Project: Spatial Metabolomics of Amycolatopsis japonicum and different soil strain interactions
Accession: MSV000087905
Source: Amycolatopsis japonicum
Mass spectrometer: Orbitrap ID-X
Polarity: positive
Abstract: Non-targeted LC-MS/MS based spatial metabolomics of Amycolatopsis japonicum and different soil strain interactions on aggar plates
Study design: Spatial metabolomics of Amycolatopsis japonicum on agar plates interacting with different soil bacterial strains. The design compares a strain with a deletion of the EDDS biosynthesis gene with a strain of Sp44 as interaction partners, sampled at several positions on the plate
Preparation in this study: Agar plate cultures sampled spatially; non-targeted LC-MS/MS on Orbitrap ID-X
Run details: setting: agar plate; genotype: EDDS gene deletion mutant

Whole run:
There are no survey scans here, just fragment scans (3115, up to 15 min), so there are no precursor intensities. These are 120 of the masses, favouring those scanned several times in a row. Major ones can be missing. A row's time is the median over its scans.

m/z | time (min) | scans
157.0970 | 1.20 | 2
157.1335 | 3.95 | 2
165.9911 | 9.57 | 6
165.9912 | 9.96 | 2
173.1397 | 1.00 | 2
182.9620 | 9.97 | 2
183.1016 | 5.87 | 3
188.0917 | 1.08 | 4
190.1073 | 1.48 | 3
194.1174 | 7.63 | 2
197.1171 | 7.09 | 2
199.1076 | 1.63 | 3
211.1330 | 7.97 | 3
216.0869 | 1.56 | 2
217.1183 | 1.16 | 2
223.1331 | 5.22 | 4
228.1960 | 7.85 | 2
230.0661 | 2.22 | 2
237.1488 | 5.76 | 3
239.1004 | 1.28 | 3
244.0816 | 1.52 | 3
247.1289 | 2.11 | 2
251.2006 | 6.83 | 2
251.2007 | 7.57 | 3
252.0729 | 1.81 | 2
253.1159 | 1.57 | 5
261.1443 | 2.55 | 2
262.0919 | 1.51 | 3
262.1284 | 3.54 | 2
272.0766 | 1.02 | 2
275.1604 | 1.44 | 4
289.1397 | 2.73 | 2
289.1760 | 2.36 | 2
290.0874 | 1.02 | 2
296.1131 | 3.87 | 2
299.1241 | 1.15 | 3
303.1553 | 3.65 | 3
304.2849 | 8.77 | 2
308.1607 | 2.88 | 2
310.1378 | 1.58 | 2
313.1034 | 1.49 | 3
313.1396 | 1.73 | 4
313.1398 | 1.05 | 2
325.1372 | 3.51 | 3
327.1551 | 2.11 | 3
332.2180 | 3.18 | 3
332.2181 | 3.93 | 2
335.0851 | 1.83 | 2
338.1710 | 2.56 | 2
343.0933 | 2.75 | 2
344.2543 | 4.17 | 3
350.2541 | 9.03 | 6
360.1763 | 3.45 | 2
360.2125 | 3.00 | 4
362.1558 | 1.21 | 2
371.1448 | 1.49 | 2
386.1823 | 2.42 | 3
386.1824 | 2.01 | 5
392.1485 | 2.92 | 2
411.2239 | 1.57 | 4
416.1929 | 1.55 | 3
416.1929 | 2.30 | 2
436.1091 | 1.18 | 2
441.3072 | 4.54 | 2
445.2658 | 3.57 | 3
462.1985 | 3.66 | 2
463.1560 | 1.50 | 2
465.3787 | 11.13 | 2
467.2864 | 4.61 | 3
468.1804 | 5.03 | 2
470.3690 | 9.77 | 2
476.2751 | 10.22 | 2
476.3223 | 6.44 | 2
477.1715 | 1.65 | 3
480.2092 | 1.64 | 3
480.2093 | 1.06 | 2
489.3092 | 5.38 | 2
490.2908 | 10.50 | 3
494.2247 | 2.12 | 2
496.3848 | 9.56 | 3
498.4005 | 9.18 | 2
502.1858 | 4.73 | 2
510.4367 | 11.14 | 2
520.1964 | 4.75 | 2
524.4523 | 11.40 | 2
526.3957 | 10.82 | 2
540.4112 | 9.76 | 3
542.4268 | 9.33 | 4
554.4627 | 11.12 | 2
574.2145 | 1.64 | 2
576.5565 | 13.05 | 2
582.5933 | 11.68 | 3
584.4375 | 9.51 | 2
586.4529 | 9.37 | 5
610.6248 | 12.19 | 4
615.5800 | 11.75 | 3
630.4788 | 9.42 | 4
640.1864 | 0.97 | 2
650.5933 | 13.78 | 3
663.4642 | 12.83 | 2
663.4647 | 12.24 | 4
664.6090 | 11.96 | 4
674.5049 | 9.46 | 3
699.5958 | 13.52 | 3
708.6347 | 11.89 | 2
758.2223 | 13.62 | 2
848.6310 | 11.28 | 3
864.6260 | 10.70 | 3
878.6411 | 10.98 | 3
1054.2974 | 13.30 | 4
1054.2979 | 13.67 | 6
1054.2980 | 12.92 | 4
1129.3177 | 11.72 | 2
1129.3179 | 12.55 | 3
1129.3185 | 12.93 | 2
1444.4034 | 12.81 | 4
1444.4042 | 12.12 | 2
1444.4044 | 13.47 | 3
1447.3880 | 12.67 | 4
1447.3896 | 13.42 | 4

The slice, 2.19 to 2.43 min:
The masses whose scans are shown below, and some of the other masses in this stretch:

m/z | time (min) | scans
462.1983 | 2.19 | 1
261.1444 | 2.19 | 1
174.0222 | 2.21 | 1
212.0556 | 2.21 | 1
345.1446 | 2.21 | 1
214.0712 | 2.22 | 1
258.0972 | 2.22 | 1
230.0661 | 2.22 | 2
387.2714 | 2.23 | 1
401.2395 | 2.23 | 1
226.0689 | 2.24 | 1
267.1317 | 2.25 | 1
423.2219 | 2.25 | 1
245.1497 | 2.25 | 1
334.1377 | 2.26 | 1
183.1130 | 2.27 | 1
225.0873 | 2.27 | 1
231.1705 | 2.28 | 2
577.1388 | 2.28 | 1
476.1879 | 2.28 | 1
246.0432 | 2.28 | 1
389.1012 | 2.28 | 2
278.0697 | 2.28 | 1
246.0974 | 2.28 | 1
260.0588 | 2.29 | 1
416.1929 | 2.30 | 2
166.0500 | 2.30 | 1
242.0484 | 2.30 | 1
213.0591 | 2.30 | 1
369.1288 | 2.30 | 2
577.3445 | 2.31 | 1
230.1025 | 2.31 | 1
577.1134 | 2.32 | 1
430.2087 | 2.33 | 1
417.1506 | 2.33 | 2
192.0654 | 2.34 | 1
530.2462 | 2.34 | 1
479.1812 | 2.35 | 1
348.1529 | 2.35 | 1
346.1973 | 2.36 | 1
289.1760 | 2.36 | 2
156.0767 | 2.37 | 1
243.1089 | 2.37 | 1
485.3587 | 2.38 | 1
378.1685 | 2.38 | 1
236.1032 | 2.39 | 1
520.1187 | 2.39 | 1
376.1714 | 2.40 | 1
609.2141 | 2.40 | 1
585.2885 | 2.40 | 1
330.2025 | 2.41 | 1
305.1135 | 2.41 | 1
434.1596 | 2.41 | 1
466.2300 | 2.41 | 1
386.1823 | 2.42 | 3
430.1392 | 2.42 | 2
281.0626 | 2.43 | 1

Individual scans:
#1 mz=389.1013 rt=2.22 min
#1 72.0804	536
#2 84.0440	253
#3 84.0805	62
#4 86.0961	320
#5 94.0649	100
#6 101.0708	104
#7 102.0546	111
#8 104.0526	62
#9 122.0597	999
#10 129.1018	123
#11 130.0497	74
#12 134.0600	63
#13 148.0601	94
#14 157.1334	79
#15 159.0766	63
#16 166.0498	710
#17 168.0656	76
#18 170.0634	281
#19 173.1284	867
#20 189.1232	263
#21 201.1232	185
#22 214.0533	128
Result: Ranked ion formulas (unconfirmed): C15H21N2O8S+, score 0.84. If right, neutral C15H20N2O8S, [M+H]+. Assuming C15H21N2O8S+: fragment formulas: 214.0533 C9H12NO3S+, 201.1232 C9H17N2O3+, 189.1232 C8H17N2O3+, 173.1284 C8H17N2O2+, 170.0634 C8H12NOS+, 168.0656 C8H10NO3+, 166.0498 C8H8NO3+, 159.0766 C6H11N2O3+, 157.1334 C8H17N2O+, 148.0601 C5H10NO4+, 134.0600 C8H8NO+, 130.0497 C5H8NO3+, 129.1018 C6H13N2O+, 122.0597 C7H8NO+, 104.0526 C4H10NS+, 102.0546 C4H8NO2+, 101.0708 C4H9N2O+, 94.0649 C6H8N+, 86.0961 C5H12N+, 84.0805 C5H10N+, 84.0440 C4H6NO+, 72.0804 C4H10N+. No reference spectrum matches.

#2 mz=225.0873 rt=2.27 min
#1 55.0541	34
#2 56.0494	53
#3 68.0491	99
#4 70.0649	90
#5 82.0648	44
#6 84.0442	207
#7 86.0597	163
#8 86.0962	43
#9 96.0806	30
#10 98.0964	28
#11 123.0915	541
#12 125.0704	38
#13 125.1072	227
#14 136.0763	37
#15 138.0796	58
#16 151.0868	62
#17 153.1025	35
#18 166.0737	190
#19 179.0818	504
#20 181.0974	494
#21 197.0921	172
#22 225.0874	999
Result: The ion is C10H13N2O4+. Confidence 0.99.
Peaks:
  m/z 55.0541 C4H7+
  m/z 56.0494 C3H6N+
  m/z 68.0491 C4H6N+
  m/z 70.0649 C4H8N+
  m/z 82.0648 C5H8N+
  m/z 84.0442 C4H6NO+
  m/z 86.0597 C4H8NO+
  m/z 96.0806 C6H10N+
  m/z 123.0915 C7H11N2+
  m/z 125.0704 C6H9N2O+
  m/z 125.1072 C7H13N2+
  m/z 136.0763 C8H10NO+
  m/z 151.0868 C8H11N2O+
  m/z 153.1025 C8H13N2O+
  m/z 166.0737 C8H10N2O2+•
  m/z 179.0818 C9H11N2O2+
  m/z 181.0974 C9H13N2O2+
  m/z 197.0921 C9H13N2O3+
  m/z 225.0874 precursor

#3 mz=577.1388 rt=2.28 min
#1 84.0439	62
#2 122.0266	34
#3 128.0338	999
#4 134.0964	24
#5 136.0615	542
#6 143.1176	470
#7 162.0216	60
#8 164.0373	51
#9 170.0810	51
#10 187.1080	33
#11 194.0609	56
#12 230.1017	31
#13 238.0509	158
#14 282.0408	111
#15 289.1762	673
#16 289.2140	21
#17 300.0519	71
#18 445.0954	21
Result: Low-mass fragments fit 170.0810 C8H12NO3+, 143.1176 C7H15N2O+, 136.0615 C5H6N5+, 128.0338 C5H6NO3+, 84.0439 C4H6NO+. Commonly read as 136.0615 (protonated adenine), though other structures fit. Formula: undetermined. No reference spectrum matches.

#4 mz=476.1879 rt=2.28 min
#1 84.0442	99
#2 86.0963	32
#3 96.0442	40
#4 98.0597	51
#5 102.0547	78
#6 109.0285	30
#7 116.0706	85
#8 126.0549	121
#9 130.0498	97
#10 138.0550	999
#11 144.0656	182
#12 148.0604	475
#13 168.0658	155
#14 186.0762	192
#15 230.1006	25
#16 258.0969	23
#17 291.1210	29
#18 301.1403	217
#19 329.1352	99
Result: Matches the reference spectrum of (anNAM)-Ae. Formula C19H29N3O11, ion [M+H]+, structure CC(=O)NC1C2OCC(O2)C(O)C1OC(C)C(=O)NC(C)C(=O)NC(CCC(=O)O)C(=O)O. Compound class: Organic acids and derivatives / Carboxylic acids and derivatives.
Peaks:
  m/z 98.0597 C5H8NO+
  m/z 102.0547 C4H8NO2+
  m/z 116.0706 C5H10NO2+
  m/z 126.0549 C6H8NO2+
  m/z 130.0498 C5H8NO3+
  m/z 138.0550 C7H8NO2+
  m/z 144.0656 C6H10NO3+
  m/z 148.0604 C5H10NO4+
  m/z 168.0658 C8H10NO3+
  m/z 186.0762 C8H12NO4+
  m/z 258.0969 C11H16NO6+

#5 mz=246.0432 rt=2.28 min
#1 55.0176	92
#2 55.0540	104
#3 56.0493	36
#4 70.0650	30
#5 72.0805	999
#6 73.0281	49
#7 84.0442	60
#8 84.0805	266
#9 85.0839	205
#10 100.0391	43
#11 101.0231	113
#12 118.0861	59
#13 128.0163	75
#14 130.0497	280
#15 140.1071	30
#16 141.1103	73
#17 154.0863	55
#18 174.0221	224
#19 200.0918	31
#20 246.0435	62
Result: Likely formula C9H11NO5S ([M+H]+, ion C9H12NO5S+).

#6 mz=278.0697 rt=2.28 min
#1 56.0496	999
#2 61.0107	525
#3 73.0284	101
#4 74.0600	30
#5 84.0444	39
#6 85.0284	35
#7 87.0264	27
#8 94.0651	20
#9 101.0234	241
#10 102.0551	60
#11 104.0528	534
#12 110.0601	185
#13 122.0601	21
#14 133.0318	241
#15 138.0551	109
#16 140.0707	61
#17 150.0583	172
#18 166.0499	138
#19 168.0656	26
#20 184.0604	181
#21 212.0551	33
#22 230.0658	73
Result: Likely formula C10H15NO6S ([M+H]+, ion C10H16NO6S+). Confidence 0.99. Likely class: Carboxylic acids and derivatives.
Chance of each structure for C10H15NO6S [M+H]+:
  CSCCC(NC(=O)CCC(=O)C(=O)O)C(=O)O (in silico) 0.11
  CSCCC(NC(=O)C(=O)CCC(=O)O)C(=O)O (in silico) 0.05
  none of these 0.84
Peaks:
  m/z 56.0496 C3H6N+
  m/z 61.0107 C2H5S+
  m/z 73.0284 C3H5O2+
  m/z 101.0234 C4H5O3+
  m/z 102.0551 C4H8NO2+
  m/z 104.0528 C4H10NS+
  m/z 110.0601 C6H8NO+
  m/z 133.0318 C5H9O2S+
  m/z 138.0551 C7H8NO2+
  m/z 140.0707 C7H10NO2+
  m/z 150.0583 C5H12NO2S+
  m/z 166.0499 C8H8NO3+
  m/z 184.0604 C8H10NO4+
  m/z 230.0658 C9H12NO6+

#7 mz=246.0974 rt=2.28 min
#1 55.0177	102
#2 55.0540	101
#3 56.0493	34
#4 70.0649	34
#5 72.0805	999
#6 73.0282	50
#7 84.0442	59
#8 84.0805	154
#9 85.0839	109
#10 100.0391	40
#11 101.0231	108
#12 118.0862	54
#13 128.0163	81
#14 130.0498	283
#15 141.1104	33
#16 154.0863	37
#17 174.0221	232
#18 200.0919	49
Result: Likely formula C10H15NO6 ([M+H]+, ion C10H16NO6+). Confidence 0.90. Likely class: Carboxylic acids and derivatives.
Chance of each structure for C10H15NO6 [M+H]+:
  CC(C)C(NC(=O)CCC(=O)C(=O)O)C(=O)O (in silico) 0.07
  2-formamido-3-oxo-2-propan-2-ylhexanedioic acid, CC(C)C(NC=O)(C(=O)O)C(=O)CCC(=O)O 0.04
  CC(C)C(NC(=O)C(=O)CCC(=O)O)C(=O)O (in silico) 0.03
  none of these 0.86
Peaks:
  m/z 55.0177 C3H3O+
  m/z 55.0540 C4H7+
  m/z 72.0805 C4H10N+
  m/z 73.0282 C3H5O2+
  m/z 84.0442 C4H6NO+
  m/z 84.0805 C5H10N+
  m/z 100.0391 C4H6NO2+
  m/z 101.0231 C4H5O3+
  m/z 118.0862 C5H12NO2+
  m/z 130.0498 C5H8NO3+
  m/z 200.0919 C9H14NO4+

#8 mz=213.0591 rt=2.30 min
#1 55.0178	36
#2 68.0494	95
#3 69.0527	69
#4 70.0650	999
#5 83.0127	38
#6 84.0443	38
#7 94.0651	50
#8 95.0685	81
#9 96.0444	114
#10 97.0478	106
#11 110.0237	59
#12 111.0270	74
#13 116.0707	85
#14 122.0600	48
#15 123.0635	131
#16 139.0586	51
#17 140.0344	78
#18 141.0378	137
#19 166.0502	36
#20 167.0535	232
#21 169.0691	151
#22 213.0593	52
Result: The ion is C9H10NO5+. The selected precursor is its M+1 isotope peak.

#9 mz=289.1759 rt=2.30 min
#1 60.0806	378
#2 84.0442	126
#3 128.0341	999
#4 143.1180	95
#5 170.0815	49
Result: Ion formula probably C13H25N2O5+. Confidence 0.57.
Peaks:
  m/z 60.0806 C3H10N+
  m/z 84.0442 C4H6NO+
  m/z 128.0341 C5H6NO3+
  m/z 143.1180 C7H15N2O+
  m/z 170.0815 C8H12NO3+

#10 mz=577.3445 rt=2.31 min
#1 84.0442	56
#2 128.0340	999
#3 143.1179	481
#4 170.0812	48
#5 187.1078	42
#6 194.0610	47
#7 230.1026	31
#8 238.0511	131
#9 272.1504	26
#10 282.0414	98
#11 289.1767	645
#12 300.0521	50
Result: The ion at 289.1767 would be the monomer if this is a proton-bound dimer. Low-mass fragments fit 143.1179 C7H15N2O+, 128.0340 C5H6NO3+, 84.0442 C4H6NO+. Formula: undetermined. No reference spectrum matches.

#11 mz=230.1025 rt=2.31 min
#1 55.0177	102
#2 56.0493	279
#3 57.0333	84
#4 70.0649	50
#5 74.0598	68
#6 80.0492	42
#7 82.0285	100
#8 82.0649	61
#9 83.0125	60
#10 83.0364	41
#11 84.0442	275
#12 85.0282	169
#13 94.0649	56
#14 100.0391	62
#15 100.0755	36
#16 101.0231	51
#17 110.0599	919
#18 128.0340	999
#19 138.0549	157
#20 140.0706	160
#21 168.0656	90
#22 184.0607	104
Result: Likely formula C10H15NO5 ([M+H]+, ion C10H16NO5+). Confidence 0.71.
Peaks:
  m/z 55.0177 C3H3O+
  m/z 56.0493 C3H6N+
  m/z 57.0333 C3H5O+
  m/z 70.0649 C4H8N+
  m/z 74.0598 C3H8NO+
  m/z 80.0492 C5H6N+
  m/z 82.0285 C4H4NO+
  m/z 82.0649 C5H8N+
  m/z 83.0125 C4H3O2+
  m/z 84.0442 C4H6NO+
  m/z 85.0282 C4H5O2+
  m/z 94.0649 C6H8N+
  m/z 100.0391 C4H6NO2+
  m/z 101.0231 C4H5O3+
  m/z 110.0599 C6H8NO+
  m/z 128.0340 C5H6NO3+
  m/z 138.0549 C7H8NO2+
  m/z 140.0706 C7H10NO2+
  m/z 168.0656 C8H10NO3+
  m/z 184.0607 C8H10NO4+

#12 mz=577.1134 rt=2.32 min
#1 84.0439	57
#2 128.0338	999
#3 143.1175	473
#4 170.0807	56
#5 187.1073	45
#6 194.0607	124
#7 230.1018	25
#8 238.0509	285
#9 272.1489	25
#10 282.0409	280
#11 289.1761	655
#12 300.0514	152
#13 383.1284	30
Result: Likely formula C10H15NO6S ([2M+Na]+, ion C20H30N2NaO12S2+). Confidence 0.91. Likely class: Carboxylic acids and derivatives. This ion alone may not settle the call.
Peaks:
  m/z 84.0439 C4H6NO+
  m/z 128.0338 C5H6NO3+
  m/z 143.1175 C7H15N2O+
  m/z 170.0807 C8H12NO3+
  m/z 187.1073 C8H15N2O3+
  m/z 238.0509 C9H13NNaO3S+

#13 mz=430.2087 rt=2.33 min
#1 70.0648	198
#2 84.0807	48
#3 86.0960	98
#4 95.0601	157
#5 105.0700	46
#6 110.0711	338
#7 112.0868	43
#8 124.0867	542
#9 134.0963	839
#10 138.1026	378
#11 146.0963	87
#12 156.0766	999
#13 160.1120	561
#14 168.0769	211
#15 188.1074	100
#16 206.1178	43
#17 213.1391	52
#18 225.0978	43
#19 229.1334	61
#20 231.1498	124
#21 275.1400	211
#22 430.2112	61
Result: Low-mass fragments fit 168.0769 C7H10N3O2+, 160.1120 C11H14N+, 156.0766 C6H10N3O2+, 146.0963 C10H12N+, 138.1026 C7H12N3+, 134.0963 C9H12N+, 124.0867 C6H10N3+, 110.0711 C5H8N3+, 95.0601 C5H7N2+, 86.0960 C5H12N+, 70.0648 C4H8N+. Commonly read as 110.0711 (histidine immonium), 70.0648 (proline immonium), though other structures fit. Formula: undetermined. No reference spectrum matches.

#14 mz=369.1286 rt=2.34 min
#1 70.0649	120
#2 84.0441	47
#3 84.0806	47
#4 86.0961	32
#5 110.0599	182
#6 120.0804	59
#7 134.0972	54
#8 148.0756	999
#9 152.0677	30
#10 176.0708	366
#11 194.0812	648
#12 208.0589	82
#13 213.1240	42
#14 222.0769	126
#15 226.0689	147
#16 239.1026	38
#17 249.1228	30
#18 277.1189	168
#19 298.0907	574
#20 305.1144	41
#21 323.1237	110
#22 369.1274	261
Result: Ion formula probably C16H21N2O8+. Confidence 0.51.
Peaks:
  m/z 70.0649 C4H8N+
  m/z 84.0441 C4H6NO+
  m/z 84.0806 C5H10N+
  m/z 110.0599 C6H8NO+
  m/z 120.0804 C8H10N+
  m/z 134.0972 C9H12N+
  m/z 148.0756 C9H10NO+
  m/z 176.0708 C10H10NO2+
  m/z 194.0812 C10H12NO3+
  m/z 213.1240 C10H17N2O3+
  m/z 298.0907 C13H16NO7+
  m/z 323.1237 C15H19N2O6+
  m/z 369.1274 precursor

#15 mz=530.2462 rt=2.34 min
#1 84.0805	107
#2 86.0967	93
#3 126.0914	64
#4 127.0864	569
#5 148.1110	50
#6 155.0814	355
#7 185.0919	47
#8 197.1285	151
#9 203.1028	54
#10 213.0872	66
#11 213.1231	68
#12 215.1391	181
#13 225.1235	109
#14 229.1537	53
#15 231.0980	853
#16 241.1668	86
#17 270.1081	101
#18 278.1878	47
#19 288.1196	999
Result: Low-mass fragments fit 155.0814 C7H11N2O2+, 127.0864 C6H11N2O+, 126.0914 C7H12NO+, 86.0967 C5H12N+, 84.0805 C5H10N+. Formula: undetermined. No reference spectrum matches.

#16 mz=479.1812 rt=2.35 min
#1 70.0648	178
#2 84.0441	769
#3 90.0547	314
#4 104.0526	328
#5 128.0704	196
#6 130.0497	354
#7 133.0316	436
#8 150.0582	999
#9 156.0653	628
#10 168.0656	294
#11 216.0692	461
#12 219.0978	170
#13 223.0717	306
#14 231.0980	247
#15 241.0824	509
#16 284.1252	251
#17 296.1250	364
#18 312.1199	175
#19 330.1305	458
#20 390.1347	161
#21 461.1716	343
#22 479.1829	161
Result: Likely formula C18H30N4O9S ([M+H]+, ion C18H31N4O9S+). Confidence 0.99. Likely class: Carboxylic acids and derivatives.
Chance of each structure for C18H30N4O9S [M+H]+:
  CSCCC(NC(=O)CCC(NC(=O)C(N)CCC(=O)NC(C)C(=O)O)C(=O)O)C(=O)O (in silico) 0.08
  CSCCC(NC(=O)CCC(N)C(=O)NC(CCC(=O)NC(C)C(=O)O)C(=O)O)C(=O)O (in silico) 0.05
  none of these 0.87
Peaks:
  m/z 70.0648 C4H8N+
  m/z 84.0441 C4H6NO+
  m/z 90.0547 C3H8NO2+
  m/z 104.0526 C4H10NS+
  m/z 128.0704 C6H10NO2+
  m/z 130.0497 C5H8NO3+
  m/z 133.0316 C5H9O2S+
  m/z 150.0582 C5H12NO2S+
  m/z 156.0653 C7H10NO3+
  m/z 168.0656 C8H10NO3+
  m/z 216.0692 C9H14NO3S+
  m/z 219.0978 C8H15N2O5+
  m/z 223.0717 C10H11N2O4+
  m/z 231.0980 C9H15N2O5+
  m/z 241.0824 C10H13N2O5+
  m/z 284.1252 C14H20O6+•
  m/z 296.1250 C15H20O6+•
  m/z 312.1199 C15H20O7+•
  m/z 330.1305 C15H22O8+•
  m/z 479.1829 precursor

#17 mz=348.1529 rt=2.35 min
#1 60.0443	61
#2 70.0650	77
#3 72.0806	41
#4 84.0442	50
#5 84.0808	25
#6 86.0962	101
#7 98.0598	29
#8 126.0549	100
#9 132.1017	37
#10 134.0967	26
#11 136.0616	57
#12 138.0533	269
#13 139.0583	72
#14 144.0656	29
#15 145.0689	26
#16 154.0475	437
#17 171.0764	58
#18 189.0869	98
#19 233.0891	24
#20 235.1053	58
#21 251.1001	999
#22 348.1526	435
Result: Likely formula C15H23N3O5 ([M+Na]+, ion C15H23N3NaO5+). Confidence 0.94.
Chance of each structure for C15H23N3O5 [M+Na]+:
  O=C(O)C1CCCN1C(=O)C1CCCN1C(=O)C1CC(O)CN1 0.17
  CC(=O)NC(C)C(=O)N1CCCC1C(=O)N1CCCC1C(=O)O (in silico) 0.05
  none of these 0.78
Peaks:
  m/z 60.0443 C2H6NO+
  m/z 70.0650 C4H8N+
  m/z 72.0806 C4H10N+
  m/z 84.0442 C4H6NO+
  m/z 86.0962 C5H12N+
  m/z 126.0549 C6H8NO2+
  m/z 138.0533 C5H9NNaO2+
  m/z 154.0475 C5H9NNaO3+
  m/z 171.0764 C7H11N2O3+
  m/z 189.0869 C7H13N2O4+
  m/z 235.1053 C10H16N2NaO3+
  m/z 251.1001 C10H16N2NaO4+
  m/z 348.1526 precursor

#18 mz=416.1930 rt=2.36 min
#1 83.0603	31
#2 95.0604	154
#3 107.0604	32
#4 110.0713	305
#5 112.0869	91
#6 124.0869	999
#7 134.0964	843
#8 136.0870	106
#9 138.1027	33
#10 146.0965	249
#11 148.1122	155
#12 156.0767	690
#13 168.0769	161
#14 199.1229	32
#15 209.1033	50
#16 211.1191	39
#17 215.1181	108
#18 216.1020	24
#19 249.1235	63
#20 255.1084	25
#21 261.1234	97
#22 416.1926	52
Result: Likely formula C20H25N5O5 ([M+H]+, ion C20H26N5O5+). Confidence 0.73. Likely class: Carboxylic acids and derivatives.
Peaks:
  m/z 95.0604 C5H7N2+
  m/z 110.0713 C5H8N3+
  m/z 112.0869 C5H10N3+
  m/z 124.0869 C6H10N3+
  m/z 134.0964 C9H12N+
  m/z 136.0870 C7H10N3+
  m/z 146.0965 C10H12N+
  m/z 148.1122 C10H14N+
  m/z 156.0767 C6H10N3O2+
  m/z 168.0769 C7H10N3O2+
  m/z 209.1033 C9H13N4O2+
  m/z 215.1181 C13H15N2O+
  m/z 249.1235 C13H17N2O3+
  m/z 261.1234 C14H17N2O3+
  m/z 416.1926 precursor

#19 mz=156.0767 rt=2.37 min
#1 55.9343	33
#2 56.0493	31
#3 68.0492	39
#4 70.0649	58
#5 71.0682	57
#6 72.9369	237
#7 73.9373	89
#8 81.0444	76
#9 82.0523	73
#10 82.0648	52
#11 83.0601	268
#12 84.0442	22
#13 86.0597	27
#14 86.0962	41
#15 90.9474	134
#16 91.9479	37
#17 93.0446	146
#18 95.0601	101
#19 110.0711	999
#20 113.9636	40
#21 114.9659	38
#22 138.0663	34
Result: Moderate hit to histidine, NC(Cc1c[nH]cn1)C(=O)O; C6H9N3O2 as [M+H]+. The formula is firmer than the structure. Belongs to Organic acids and derivatives / Carboxylic acids and derivatives.
Peaks:
  m/z 56.0493 C3H6N+
  m/z 68.0492 C4H6N+
  m/z 81.0444 C4H5N2+
  m/z 83.0601 C4H7N2+
  m/z 93.0446 C5H5N2+
  m/z 95.0601 C5H7N2+
  m/z 110.0711 C5H8N3+

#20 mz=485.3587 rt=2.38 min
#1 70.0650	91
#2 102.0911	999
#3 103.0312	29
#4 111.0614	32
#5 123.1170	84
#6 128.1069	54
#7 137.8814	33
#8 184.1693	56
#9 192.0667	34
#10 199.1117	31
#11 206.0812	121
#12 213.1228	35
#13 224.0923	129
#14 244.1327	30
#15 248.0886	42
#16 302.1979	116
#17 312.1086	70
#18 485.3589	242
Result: [M+H]+ of C26H48N2O6; best candidate, uncertain: CC1(C)CC(OC(=O)CCC(=O)OC2CC(C)(C)N(CCO)C(C)(C)C2)CC(C)(C)N1CCO. Confidence 0.69.
Chance of each structure for C26H48N2O6 [M+H]+:
  CC1(C)CC(OC(=O)CCC(=O)OC2CC(C)(C)N(CCO)C(C)(C)C2)CC(C)(C)N1CCO 0.69
  CCON1C(C)(C)CC(OC(=O)CCC(=O)OC2CC(C)(C)N(OCC)C(C)(C)C2)CC1(C)C 0.04
  none of these 0.27
Peaks:
  m/z 70.0650 C4H8N+
  m/z 102.0911 C5H12NO+
  m/z 123.1170 C9H15+
  m/z 128.1069 C7H14NO+
  m/z 184.1693 C11H22NO+
  m/z 206.0812 C11H12NO3+
  m/z 224.0923 C11H14NO4+
  m/z 485.3589 precursor

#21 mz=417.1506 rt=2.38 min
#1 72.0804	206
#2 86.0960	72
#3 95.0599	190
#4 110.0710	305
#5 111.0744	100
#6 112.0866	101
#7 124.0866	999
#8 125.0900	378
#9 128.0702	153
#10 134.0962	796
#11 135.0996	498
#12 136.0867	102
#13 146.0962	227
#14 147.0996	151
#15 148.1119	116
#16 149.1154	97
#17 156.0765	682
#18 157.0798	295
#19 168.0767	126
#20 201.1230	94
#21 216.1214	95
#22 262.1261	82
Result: Low-mass fragments fit 168.0767 C7H10N3O2+, 156.0765 C6H10N3O2+, 148.1119 C10H14N+, 146.0962 C10H12N+, 136.0867 C7H10N3+, 134.0962 C9H12N+, 128.0702 C6H10NO2+, 124.0866 C6H10N3+, 112.0866 C5H10N3+, 110.0710 C5H8N3+, 95.0599 C5H7N2+, 86.0960 C5H12N+, 72.0804 C4H10N+. Commonly read as 110.0710 (histidine immonium), though other structures fit. Formula: undetermined. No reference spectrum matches.

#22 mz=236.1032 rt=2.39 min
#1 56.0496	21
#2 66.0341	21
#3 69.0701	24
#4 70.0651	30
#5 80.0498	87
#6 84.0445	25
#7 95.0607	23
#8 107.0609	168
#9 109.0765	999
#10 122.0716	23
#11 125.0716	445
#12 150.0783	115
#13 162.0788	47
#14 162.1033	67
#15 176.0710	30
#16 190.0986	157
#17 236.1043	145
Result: Likely formula C11H13N3O3 ([M+H]+, ion C11H14N3O3+). Confidence 0.75.
Chance of each structure for C11H13N3O3 [M+H]+:
  Cc1cnc(CN2C(=O)CCC2C(=O)O)cn1 (in silico) 0.14
  Cc1nccnc1CN1C(=O)CCC1C(=O)O (in silico) 0.03
  none of these 0.83
Peaks:
  m/z 80.0498 C5H6N+
  m/z 107.0609 C6H7N2+
  m/z 109.0765 C6H9N2+
  m/z 125.0716 C6H9N2O+
  m/z 150.0783 C8H10N2O+•
  m/z 236.1043 precursor

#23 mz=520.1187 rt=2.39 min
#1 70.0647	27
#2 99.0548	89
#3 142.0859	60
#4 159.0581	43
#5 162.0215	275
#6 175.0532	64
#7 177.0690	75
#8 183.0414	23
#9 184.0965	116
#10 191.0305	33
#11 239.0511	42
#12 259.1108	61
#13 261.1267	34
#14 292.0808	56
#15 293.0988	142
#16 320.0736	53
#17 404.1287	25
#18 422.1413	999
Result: Losses from the precursor: H3PO4 to 422.1413. Low-mass fragments fit 142.0859 C7H12NO2+, 99.0548 C4H7N2O+. Formula: undetermined. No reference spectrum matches.

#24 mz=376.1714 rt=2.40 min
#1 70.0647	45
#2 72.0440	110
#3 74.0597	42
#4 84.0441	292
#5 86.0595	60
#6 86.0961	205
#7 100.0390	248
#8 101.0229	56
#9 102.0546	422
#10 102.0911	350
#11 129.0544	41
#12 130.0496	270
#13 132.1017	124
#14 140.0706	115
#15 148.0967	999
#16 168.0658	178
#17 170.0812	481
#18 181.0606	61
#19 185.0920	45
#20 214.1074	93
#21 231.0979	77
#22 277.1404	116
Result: Likely formula C15H25N3O8 ([M+H]+, ion C15H26N3O8+). Confidence 0.78.
Peaks:
  m/z 70.0647 C4H8N+
  m/z 72.0440 C3H6NO+
  m/z 74.0597 C3H8NO+
  m/z 84.0441 C4H6NO+
  m/z 86.0595 C4H8NO+
  m/z 86.0961 C5H12N+
  m/z 100.0390 C4H6NO2+
  m/z 101.0229 C4H5O3+
  m/z 102.0546 C4H8NO2+
  m/z 102.0911 C5H12NO+
  m/z 129.0544 C6H9O3+
  m/z 130.0496 C5H8NO3+
  m/z 132.1017 C6H14NO2+
  m/z 140.0706 C7H10NO2+
  m/z 148.0967 C6H14NO3+
  m/z 168.0658 C8H10NO3+
  m/z 170.0812 C8H12NO3+
  m/z 181.0606 C8H9N2O3+
  m/z 185.0920 C8H13N2O3+
  m/z 214.1074 C10H16NO4+
  m/z 231.0979 C9H15N2O5+

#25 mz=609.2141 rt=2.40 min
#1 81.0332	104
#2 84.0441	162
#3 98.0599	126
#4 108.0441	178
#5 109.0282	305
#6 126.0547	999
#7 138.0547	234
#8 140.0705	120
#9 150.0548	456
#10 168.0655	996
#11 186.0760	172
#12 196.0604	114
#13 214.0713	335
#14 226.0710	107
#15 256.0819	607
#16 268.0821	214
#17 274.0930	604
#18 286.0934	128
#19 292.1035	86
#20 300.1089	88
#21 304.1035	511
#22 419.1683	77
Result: Low-mass fragments fit 168.0655 C8H10NO3+, 140.0705 C7H10NO2+, 138.0547 C7H8NO2+, 126.0547 C6H8NO2+, 109.0282 C6H5O2+, 108.0441 C6H6NO+, 98.0599 C5H8NO+, 84.0441 C4H6NO+, 81.0332 C5H5O+. Commonly read as 84.0441 (glutamate or glutamine fragment), though other structures fit. Formula: undetermined. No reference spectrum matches.

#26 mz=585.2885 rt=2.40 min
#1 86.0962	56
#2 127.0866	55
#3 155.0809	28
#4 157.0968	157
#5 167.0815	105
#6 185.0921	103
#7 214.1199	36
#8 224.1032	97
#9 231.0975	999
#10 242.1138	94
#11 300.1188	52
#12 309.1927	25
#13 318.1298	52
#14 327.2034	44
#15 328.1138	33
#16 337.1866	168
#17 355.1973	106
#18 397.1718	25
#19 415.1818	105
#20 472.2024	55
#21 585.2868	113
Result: Low-mass fragments fit 167.0815 C8H11N2O2+, 157.0968 C7H13N2O2+, 127.0866 C6H11N2O+, 86.0962 C5H12N+. Formula: undetermined. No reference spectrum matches.

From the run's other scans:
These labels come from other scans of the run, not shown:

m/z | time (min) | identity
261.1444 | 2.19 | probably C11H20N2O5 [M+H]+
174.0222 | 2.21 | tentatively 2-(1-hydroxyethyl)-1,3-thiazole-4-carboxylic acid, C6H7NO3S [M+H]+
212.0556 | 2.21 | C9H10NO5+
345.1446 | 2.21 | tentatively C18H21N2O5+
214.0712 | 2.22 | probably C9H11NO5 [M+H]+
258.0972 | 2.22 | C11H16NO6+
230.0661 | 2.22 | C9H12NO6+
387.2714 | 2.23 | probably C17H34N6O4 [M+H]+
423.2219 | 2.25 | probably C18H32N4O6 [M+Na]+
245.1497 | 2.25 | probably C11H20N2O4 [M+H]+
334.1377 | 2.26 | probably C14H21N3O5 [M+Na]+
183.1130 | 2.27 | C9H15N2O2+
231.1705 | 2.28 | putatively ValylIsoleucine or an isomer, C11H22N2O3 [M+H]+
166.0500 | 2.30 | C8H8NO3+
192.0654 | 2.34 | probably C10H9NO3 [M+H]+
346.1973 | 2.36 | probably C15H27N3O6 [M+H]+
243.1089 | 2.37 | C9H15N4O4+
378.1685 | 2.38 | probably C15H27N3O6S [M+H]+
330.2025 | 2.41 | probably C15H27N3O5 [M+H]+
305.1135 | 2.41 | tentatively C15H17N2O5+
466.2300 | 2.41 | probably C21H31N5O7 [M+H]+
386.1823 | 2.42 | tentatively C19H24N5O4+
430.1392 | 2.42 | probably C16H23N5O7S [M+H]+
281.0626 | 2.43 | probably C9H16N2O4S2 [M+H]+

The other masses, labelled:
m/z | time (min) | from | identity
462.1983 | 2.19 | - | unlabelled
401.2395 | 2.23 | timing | probably [M+H]+ of the molecule that gives 423.2219 (C18H32N4O6)
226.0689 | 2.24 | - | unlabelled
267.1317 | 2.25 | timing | probably [M+Na]+ of the molecule that gives 245.1497 (C11H20N2O4)
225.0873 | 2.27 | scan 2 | C10H13N2O4+
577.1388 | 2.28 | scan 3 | unlabelled
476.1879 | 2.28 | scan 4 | putatively (anNAM)-Ae, C19H29N3O11 [M+H]+
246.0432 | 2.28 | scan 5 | probably C9H11NO5S [M+H]+
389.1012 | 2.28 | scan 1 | unlabelled
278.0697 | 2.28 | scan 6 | probably C10H15NO6S [M+H]+
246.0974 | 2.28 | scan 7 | probably C10H15NO6 [M+H]+
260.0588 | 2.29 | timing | probably [M+H-H2O]+ of the molecule that gives 278.0697 (C10H15NO6S)
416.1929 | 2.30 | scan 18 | probably C20H25N5O5 [M+H]+
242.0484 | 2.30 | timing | probably [M+H-2H2O]+ of the molecule that gives 278.0697 (C10H15NO6S)
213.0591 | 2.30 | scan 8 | perhaps an isotope peak of C9H10NO5+
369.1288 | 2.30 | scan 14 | tentatively C16H21N2O8+
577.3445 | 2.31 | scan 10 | unlabelled
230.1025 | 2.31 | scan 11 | probably C10H15NO5 [M+H]+
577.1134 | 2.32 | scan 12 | probably C10H15NO6S [2M+Na]+
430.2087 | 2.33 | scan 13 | unlabelled
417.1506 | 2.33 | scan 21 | unlabelled
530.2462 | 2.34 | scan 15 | unlabelled
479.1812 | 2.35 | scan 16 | probably C18H30N4O9S [M+H]+
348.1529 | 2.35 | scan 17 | probably C15H23N3O5 [M+Na]+
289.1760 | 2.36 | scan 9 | tentatively C13H25N2O5+
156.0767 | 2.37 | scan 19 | tentatively histidine or an isomer, C6H9N3O2 [M+H]+
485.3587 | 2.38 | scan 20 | tentatively CC1(C)CC(OC(=O)CCC(=O)OC2CC(C)(C)N(CCO)C(C)(C)C2)CC(C)(C)N1CCO, C26H48N2O6 [M+H]+, usually a lab contaminant
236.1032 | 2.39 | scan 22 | probably C11H13N3O3 [M+H]+
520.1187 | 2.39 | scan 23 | unlabelled
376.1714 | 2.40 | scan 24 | probably C15H25N3O8 [M+H]+
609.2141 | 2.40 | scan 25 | unlabelled
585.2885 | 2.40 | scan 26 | unlabelled
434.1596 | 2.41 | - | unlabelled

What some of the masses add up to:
- At 2.25 min, 2 masses probably come from one molecule, C18H32N4O6: 423.2219 [M+Na]+ and 401.2395 [M+H]+.
- At 2.25 min, 2 masses probably come from one molecule, C11H20N2O4: 245.1497 [M+H]+ and 267.1317 [M+Na]+.
- At 2.28 min, 3 masses probably come from one molecule, C10H15NO6S: 278.0697 [M+H]+, 260.0588 [M+H-H2O]+ and 242.0484 [M+H-2H2O]+.